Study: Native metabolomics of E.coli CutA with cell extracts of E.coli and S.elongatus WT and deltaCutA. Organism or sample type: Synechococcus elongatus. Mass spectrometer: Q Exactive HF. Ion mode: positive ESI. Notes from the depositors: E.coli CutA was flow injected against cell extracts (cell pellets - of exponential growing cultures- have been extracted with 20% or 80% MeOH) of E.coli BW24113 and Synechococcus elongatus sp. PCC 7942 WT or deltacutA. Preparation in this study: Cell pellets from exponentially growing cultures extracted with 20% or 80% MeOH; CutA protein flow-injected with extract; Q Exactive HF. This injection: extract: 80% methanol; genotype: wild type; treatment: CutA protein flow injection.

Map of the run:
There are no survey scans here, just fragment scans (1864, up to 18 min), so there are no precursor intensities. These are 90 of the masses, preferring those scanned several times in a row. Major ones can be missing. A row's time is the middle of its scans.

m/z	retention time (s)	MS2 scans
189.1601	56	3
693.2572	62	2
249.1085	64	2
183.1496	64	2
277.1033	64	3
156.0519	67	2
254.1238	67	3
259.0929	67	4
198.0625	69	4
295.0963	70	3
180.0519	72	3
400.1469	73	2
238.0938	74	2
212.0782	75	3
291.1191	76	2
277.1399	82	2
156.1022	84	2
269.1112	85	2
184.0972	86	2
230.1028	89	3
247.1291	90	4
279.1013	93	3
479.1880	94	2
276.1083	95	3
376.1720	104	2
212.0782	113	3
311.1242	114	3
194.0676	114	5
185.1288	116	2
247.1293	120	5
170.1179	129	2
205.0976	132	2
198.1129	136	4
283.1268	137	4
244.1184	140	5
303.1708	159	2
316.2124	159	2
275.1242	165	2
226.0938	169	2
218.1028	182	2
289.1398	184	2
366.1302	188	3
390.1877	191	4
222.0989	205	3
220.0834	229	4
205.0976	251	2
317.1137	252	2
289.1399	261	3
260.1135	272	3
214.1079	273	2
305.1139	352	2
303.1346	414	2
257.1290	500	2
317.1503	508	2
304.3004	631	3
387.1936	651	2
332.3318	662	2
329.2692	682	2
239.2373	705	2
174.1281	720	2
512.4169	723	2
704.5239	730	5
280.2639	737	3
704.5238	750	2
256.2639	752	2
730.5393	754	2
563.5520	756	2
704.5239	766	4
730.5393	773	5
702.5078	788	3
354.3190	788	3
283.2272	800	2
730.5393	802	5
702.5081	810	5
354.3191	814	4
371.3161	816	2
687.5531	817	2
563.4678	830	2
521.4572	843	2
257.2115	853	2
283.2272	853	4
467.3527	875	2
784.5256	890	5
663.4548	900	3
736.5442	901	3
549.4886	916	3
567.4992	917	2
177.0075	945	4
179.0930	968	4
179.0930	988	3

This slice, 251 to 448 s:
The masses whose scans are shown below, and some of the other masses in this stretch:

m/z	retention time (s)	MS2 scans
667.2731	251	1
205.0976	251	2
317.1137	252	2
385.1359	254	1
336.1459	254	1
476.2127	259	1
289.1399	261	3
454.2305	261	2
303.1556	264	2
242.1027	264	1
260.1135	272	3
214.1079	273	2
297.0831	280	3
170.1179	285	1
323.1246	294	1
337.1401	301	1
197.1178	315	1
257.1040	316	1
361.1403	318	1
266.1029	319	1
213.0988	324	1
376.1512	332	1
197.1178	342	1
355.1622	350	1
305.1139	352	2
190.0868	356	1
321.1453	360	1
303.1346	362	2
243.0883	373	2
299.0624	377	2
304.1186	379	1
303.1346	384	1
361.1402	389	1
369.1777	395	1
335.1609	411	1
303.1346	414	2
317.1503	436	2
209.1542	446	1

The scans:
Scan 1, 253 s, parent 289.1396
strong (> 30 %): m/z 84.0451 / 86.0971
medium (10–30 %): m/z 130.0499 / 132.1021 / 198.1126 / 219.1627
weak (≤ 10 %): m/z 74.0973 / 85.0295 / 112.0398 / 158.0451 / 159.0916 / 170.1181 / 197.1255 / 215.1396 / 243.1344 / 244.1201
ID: Likely formula C12H20N2O6 ([M+H]+, ion C12H21N2O6+). Class: Carboxylic acids and derivatives.
Fragment ions: m/z 84.0451 C4H6NO+ | m/z 86.0971 C5H12N+ | m/z 112.0398 C5H6NO2+ | m/z 130.0499 C5H8NO3+ | m/z 132.1021 C6H14NO2+ | m/z 158.0451 C6H8NO4+ | m/z 198.1126 C10H16NO3+ (C2H5NO3 lost) | m/z 243.1344 C11H19N2O4+ (CH2O2 lost)

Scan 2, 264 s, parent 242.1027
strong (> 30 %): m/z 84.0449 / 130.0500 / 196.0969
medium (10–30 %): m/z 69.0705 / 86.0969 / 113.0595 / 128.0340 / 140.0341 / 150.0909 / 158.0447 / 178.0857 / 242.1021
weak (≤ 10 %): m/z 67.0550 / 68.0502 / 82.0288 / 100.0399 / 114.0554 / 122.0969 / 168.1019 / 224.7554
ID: The ion is C11H16NO5+. Class: Carboxylic acids and derivatives.
Fragment ions: m/z 67.0550 C5H7+ | m/z 68.0502 C4H6N+ | m/z 69.0705 C5H9+ | m/z 82.0288 C4H4NO+ | m/z 84.0449 C4H6NO+ | m/z 86.0969 C5H12N+ | m/z 100.0399 C4H6NO2+ | m/z 113.0595 C6H9O2+ | m/z 114.0554 C5H8NO2+ | m/z 122.0969 C8H12N+ | m/z 128.0340 C5H6NO3+ | m/z 130.0500 C5H8NO3+ | m/z 140.0341 C6H6NO3+ | m/z 158.0447 C6H8NO4+ (C5H8O lost) | m/z 168.1019 C9H14NO2+ (C2H2O3 lost) | m/z 196.0969 C10H14NO3+ (CH2O2 lost) | m/z 242.1021 precursor

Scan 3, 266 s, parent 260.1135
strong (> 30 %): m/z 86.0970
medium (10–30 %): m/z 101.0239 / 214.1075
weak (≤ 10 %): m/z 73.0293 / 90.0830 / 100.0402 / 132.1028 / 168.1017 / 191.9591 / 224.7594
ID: Likely formula C11H17NO6 ([M+H]+, ion C11H18NO6+). Class: Carboxylic acids and derivatives.
Fragment ions: m/z 73.0293 C3H5O2+ | m/z 86.0970 C5H12N+ | m/z 100.0402 C4H6NO2+ | m/z 101.0239 C4H5O3+ | m/z 132.1028 C6H14NO2+ | m/z 168.1017 C9H14NO2+ (C2H4O4 lost) | m/z 214.1075 C10H16NO4+ (CH2O2 lost)

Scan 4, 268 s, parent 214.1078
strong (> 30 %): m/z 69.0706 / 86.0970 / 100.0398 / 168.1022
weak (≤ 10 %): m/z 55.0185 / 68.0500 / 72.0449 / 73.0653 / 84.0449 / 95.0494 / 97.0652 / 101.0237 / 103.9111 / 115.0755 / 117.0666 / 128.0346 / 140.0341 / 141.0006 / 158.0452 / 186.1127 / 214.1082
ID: The ion is C10H16NO4+. Class: Carboxylic acids and derivatives.
Fragment ions: m/z 69.0706 C5H9+ | m/z 72.0449 C3H6NO+ | m/z 73.0653 C4H9O+ | m/z 86.0970 C5H12N+ | m/z 100.0398 C4H6NO2+ | m/z 101.0237 C4H5O3+ | m/z 115.0755 C6H11O2+ (C4H5NO2 lost) | m/z 168.1022 C9H14NO2+ (CH2O2 lost) | m/z 186.1127 C9H16NO3+ (CO lost) | m/z 214.1082 precursor

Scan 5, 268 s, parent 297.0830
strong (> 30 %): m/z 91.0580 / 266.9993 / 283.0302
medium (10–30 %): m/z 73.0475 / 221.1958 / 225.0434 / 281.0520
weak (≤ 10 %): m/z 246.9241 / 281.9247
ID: Likely iron adduct ion: FeC10H25O4S+.

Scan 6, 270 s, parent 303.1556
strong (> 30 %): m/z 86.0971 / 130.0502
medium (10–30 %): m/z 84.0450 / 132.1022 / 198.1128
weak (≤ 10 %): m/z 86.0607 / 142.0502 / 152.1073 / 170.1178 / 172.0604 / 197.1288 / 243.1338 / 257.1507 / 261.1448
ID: Likely formula C13H22N2O6 ([M+H]+, ion C13H23N2O6+). Class: Carboxylic acids and derivatives.
Fragment ions: m/z 84.0450 C4H6NO+ | m/z 86.0607 C4H8NO+ | m/z 86.0971 C5H12N+ | m/z 130.0502 C5H8NO3+ | m/z 132.1022 C6H14NO2+ | m/z 142.0502 C6H8NO3+ | m/z 152.1073 C9H14NO+ | m/z 172.0604 C7H10NO4+ | m/z 198.1128 C10H16NO3+
Candidates for C13H22N2O6 [M+H]+, with the chance of each: CC(=O)NC(CCC(=O)NC(CC(C)C)C(=O)O)C(=O)O (in silico): 0.19 | not listed: 0.81

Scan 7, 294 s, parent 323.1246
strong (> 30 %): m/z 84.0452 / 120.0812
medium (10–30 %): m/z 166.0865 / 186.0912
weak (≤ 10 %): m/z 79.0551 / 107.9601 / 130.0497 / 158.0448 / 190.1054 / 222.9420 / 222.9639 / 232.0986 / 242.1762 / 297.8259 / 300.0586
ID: Likely formula C15H18N2O6 ([M+H]+, ion C15H19N2O6+). Class: Carboxylic acids and derivatives.
Fragment ions: m/z 79.0551 C6H7+ | m/z 84.0452 C4H6NO+ | m/z 120.0812 C8H10N+ | m/z 130.0497 C5H8NO3+ | m/z 158.0448 C6H8NO4+ | m/z 166.0865 C9H12NO2+ | m/z 186.0912 C12H12NO+ | m/z 232.0986 C13H14NO3+ (C2H5NO3 lost)
Candidates for C15H18N2O6 [M+H]+, with the chance of each: O=CNC(CCC(=O)NC(Cc1ccccc1)C(=O)O)C(=O)O (in silico): 0.18 | not listed: 0.82

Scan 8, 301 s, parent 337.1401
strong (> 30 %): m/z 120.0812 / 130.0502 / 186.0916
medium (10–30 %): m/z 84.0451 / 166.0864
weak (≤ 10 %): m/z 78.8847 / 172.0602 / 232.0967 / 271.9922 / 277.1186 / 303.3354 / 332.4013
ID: Likely formula C16H20N2O6 ([M+H]+, ion C16H21N2O6+). Class: Carboxylic acids and derivatives.
Fragment ions: m/z 84.0451 C4H6NO+ | m/z 120.0812 C8H10N+ | m/z 130.0502 C5H8NO3+ | m/z 166.0864 C9H12NO2+ | m/z 172.0602 C7H10NO4+ | m/z 186.0916 C12H12NO+
Candidates for C16H20N2O6 [M+H]+, with the chance of each: CC(=O)NC(CCC(=O)NC(Cc1ccccc1)C(=O)O)C(=O)O (in silico): 0.19 | not listed: 0.81

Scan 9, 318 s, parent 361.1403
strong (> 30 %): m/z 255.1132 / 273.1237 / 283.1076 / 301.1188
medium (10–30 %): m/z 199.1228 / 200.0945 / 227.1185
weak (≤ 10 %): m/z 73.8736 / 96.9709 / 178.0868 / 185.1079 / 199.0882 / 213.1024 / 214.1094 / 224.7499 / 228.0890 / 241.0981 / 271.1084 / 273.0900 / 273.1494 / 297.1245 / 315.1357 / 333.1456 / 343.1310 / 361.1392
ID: Likely formula C18H20N2O6 ([M+H]+, ion C18H21N2O6+).
Fragment ions: m/z 185.1079 C12H13N2+ | m/z 199.1228 C13H15N2+ | m/z 200.0945 C12H12N2O+• | m/z 213.1024 C13H13N2O+ | m/z 227.1185 C14H15N2O+ | m/z 241.0981 C14H13N2O2+ | m/z 255.1132 C15H15N2O2+ | m/z 271.1084 C15H15N2O3+ (C3H6O3 lost) | m/z 273.1237 C15H17N2O3+ (C3H4O3 lost) | m/z 301.1188 C16H17N2O4+ (C2H4O2 lost) | m/z 315.1357 C17H19N2O4+ (CH2O2 lost) | m/z 333.1456 C17H21N2O5+ (CO lost) | m/z 343.1310 C18H19N2O5+ (H2O lost) | m/z 361.1392 precursor
Candidates for C18H20N2O6 [M+H]+, with the chance of each: CC1=C(CCC(=O)O)C(=Cc2[nH]c(C=O)c(C)c2CCC(=O)O)NC1=O (in silico): 0.09 | Cc1c(-c2[nH]c(C=O)c(CCC(=O)O)c2C)[nH]c(C=O)c1CCC(=O)O (in silico): 0.03 | Cc1c(C=O)[nH]c(-c2[nH]c(C=O)c(C)c2CCC(=O)O)c1CCC(=O)O (in silico): 0.03 | not listed: 0.85

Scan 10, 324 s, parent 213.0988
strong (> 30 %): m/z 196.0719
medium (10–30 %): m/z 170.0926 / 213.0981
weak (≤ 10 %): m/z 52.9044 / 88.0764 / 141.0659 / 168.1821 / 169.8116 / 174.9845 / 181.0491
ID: Likely formula C8H12N4O3 ([M+H]+, ion C8H13N4O3+).
Fragment ions: m/z 141.0659 C6H9N2O2+ (C2H4N2O lost) | m/z 170.0926 C7H12N3O2+ (HNCO lost) | m/z 196.0719 C8H10N3O3+ (NH3 lost) | m/z 213.0981 precursor

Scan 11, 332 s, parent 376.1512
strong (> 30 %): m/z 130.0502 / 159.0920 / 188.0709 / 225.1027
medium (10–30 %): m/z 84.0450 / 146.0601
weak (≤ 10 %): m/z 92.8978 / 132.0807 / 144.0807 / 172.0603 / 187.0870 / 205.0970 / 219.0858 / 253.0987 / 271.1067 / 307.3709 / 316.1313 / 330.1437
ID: Likely formula C18H21N3O6 ([M+H]+, ion C18H22N3O6+). Class: Carboxylic acids and derivatives.
Fragment ions: m/z 84.0450 C4H6NO+ | m/z 130.0502 C5H8NO3+ | m/z 146.0601 C9H8NO+ | m/z 159.0920 C10H11N2+ | m/z 187.0870 C11H11N2O+ | m/z 188.0709 C11H10NO2+ | m/z 205.0970 C11H13N2O2+ | m/z 225.1027 C14H13N2O+
Candidates for C18H21N3O6 [M+H]+, with the chance of each: CC(=O)NC(CCC(=O)NC(Cc1c[nH]c2ccccc12)C(=O)O)C(=O)O (in silico): 0.22 | not listed: 0.78

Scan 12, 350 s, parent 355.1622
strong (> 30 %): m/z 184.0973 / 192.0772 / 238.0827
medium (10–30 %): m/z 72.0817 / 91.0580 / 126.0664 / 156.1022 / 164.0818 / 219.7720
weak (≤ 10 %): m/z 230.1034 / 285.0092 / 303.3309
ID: Likely formula C15H22N4O6 ([M+H]+, ion C15H23N4O6+). Class: Carboxylic acids and derivatives.
Fragment ions: m/z 72.0817 C4H10N+ | m/z 126.0664 C5H8N3O+ | m/z 156.1022 C8H14NO2+ | m/z 164.0818 C8H10N3O+ | m/z 184.0973 C9H14NO3+ | m/z 192.0772 C9H10N3O2+ | m/z 230.1034 C10H16NO5+ | m/z 238.0827 C10H12N3O4+

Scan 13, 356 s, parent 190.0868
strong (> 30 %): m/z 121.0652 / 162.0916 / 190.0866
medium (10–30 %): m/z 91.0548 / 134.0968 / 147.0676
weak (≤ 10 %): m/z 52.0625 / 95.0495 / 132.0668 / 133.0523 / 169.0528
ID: The ion is C11H12NO2+.
Fragment ions: m/z 91.0548 C7H7+ (C4H5NO2 lost) | m/z 95.0495 C6H7O+ (C5H5NO lost) | m/z 121.0652 C8H9O+ (C3H3NO lost) | m/z 133.0523 C8H7NO+• | m/z 134.0968 C9H12N+ (C2O2 lost) | m/z 147.0676 C9H9NO+• | m/z 162.0916 C10H12NO+ (CO lost) | m/z 190.0866 precursor

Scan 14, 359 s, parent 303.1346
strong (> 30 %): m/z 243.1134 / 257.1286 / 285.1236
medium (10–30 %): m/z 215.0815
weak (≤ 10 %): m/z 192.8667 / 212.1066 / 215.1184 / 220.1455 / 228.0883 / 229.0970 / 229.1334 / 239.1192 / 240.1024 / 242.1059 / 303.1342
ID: Likely formula C16H18N2O4 ([M+H]+, ion C16H19N2O4+).
Fragment ions: m/z 215.0815 C12H11N2O2+ (C4H8O2 lost) | m/z 215.1184 C13H15N2O+ (C3H4O3 lost) | m/z 239.1192 C15H15N2O+ (CH2O2 + H2O lost) | m/z 243.1134 C14H15N2O2+ (C2H4O2 lost) | m/z 257.1286 C15H17N2O2+ (CH2O2 lost) | m/z 285.1236 C16H17N2O3+ (H2O lost) | m/z 303.1342 precursor
Candidates for C16H18N2O4 [M+H]+, with the chance of each: C=CC1=C(C)C(=CC2=C(C)C(CCC(=O)O)C(=O)N2)NC1=O: 0.22 | C=CC1=C(C)C(=O)NC1=CC1=C(C)C(CCC(=O)O)C(=O)N1: 0.22 | not listed: 0.56

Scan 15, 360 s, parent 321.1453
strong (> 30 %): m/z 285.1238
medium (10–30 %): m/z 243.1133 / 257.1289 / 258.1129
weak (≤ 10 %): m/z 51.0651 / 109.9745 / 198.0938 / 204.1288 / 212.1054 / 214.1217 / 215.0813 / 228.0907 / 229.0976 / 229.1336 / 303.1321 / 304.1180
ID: Likely formula C16H20N2O5 ([M+H]+, ion C16H21N2O5+).
Fragment ions: m/z 243.1133 C14H15N2O2+ (C2H6O3 lost) | m/z 257.1289 C15H17N2O2+ (CH2O2 + H2O lost) | m/z 258.1129 C15H16NO3+ (CH5NO2 lost) | m/z 285.1238 C16H17N2O3+ (2 H2O lost)

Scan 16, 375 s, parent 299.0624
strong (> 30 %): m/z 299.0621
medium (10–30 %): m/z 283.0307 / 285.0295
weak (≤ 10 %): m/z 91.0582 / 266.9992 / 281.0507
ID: Likely metal adduct ion.

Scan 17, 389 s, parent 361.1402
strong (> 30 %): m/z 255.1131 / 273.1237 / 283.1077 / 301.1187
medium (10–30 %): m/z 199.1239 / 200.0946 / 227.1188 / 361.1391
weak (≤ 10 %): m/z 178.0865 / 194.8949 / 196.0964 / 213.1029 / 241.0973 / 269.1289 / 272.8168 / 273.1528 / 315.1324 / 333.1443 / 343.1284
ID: Likely formula C18H20N2O6 ([M+H]+, ion C18H21N2O6+).
Fragment ions: m/z 178.0865 C10H12NO2+ | m/z 199.1239 C13H15N2+ | m/z 200.0946 C12H12N2O+• | m/z 213.1029 C13H13N2O+ | m/z 227.1188 C14H15N2O+ | m/z 241.0973 C14H13N2O2+ | m/z 255.1131 C15H15N2O2+ | m/z 273.1237 C15H17N2O3+ (C3H4O3 lost) | m/z 301.1187 C16H17N2O4+ (C2H4O2 lost) | m/z 361.1391 precursor
Candidates for C18H20N2O6 [M+H]+, with the chance of each: CC1=C(CCC(=O)O)C(=Cc2[nH]c(C=O)c(C)c2CCC(=O)O)NC1=O (in silico): 0.09 | Cc1c(-c2[nH]c(C=O)c(CCC(=O)O)c2C)[nH]c(C=O)c1CCC(=O)O (in silico): 0.03 | Cc1c(C=O)[nH]c(-c2[nH]c(C=O)c(C)c2CCC(=O)O)c1CCC(=O)O (in silico): 0.03 | not listed: 0.85

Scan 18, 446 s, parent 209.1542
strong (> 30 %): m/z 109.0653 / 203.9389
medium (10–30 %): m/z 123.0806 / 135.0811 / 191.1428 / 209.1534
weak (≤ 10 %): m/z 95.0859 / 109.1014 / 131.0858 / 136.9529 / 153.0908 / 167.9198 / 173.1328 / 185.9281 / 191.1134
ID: Likely formula C13H20O2 ([M+H]+, ion C13H21O2+).
Fragment ions: m/z 95.0859 C7H11+ | m/z 109.0653 C7H9O+ | m/z 109.1014 C8H13+ | m/z 123.0806 C8H11O+ (C5H10O lost) | m/z 131.0858 C10H11+ | m/z 135.0811 C9H11O+ (C4H10O lost) | m/z 209.1534 precursor

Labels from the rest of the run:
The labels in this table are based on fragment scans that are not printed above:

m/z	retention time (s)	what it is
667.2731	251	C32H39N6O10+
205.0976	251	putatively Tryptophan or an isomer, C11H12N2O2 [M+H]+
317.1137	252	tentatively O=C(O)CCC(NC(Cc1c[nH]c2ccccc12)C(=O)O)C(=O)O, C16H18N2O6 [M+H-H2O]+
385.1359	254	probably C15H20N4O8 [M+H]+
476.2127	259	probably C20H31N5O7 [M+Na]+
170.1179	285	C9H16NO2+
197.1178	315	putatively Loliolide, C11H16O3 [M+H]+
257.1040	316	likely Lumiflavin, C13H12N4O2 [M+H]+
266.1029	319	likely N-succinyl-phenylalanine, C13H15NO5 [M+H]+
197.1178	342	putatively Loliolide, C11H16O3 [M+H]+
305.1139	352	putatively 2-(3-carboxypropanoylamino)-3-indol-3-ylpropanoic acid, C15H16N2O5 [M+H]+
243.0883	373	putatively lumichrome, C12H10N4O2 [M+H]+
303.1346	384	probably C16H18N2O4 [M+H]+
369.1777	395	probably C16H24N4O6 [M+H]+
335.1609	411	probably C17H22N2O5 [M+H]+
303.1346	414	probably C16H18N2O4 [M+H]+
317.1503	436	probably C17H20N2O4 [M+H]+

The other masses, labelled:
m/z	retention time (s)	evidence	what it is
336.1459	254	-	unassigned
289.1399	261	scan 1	probably C12H20N2O6 [M+H]+
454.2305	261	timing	probably [M+H]+ of the molecule that gives 476.2127 (C20H31N5O7)
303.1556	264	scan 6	probably C13H22N2O6 [M+H]+
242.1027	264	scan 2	C11H16NO5+
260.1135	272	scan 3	probably C11H17NO6 [M+H]+
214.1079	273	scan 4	C10H16NO4+
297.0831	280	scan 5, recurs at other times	probably an iron adduct ion (perhaps background, or a peak's tail)
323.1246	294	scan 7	probably C15H18N2O6 [M+H]+
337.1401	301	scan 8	probably C16H20N2O6 [M+H]+
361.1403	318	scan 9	probably C18H20N2O6 [M+H]+
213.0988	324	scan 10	probably C8H12N4O3 [M+H]+
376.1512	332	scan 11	probably C18H21N3O6 [M+H]+
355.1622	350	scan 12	probably C15H22N4O6 [M+H]+
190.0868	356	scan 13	C11H12NO2+
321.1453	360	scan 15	probably C16H20N2O5 [M+H]+
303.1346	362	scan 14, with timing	probably [M+H-H2O]+ of the molecule that gives 321.1453 (C16H20N2O5)
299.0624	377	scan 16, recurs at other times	probably a metal adduct ion (perhaps background, or a peak's tail)
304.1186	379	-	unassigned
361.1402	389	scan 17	probably C18H20N2O6 [M+H]+
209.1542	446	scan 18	probably C13H20O2 [M+H]+

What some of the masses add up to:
- At 259 s, 2 masses probably come from one molecule, C20H31N5O7: 476.2127 [M+Na]+ and 454.2305 [M+H]+.
- At 360 s, 2 masses probably come from one molecule, C16H20N2O5: 321.1453 [M+H]+ and 303.1346 [M+H-H2O]+.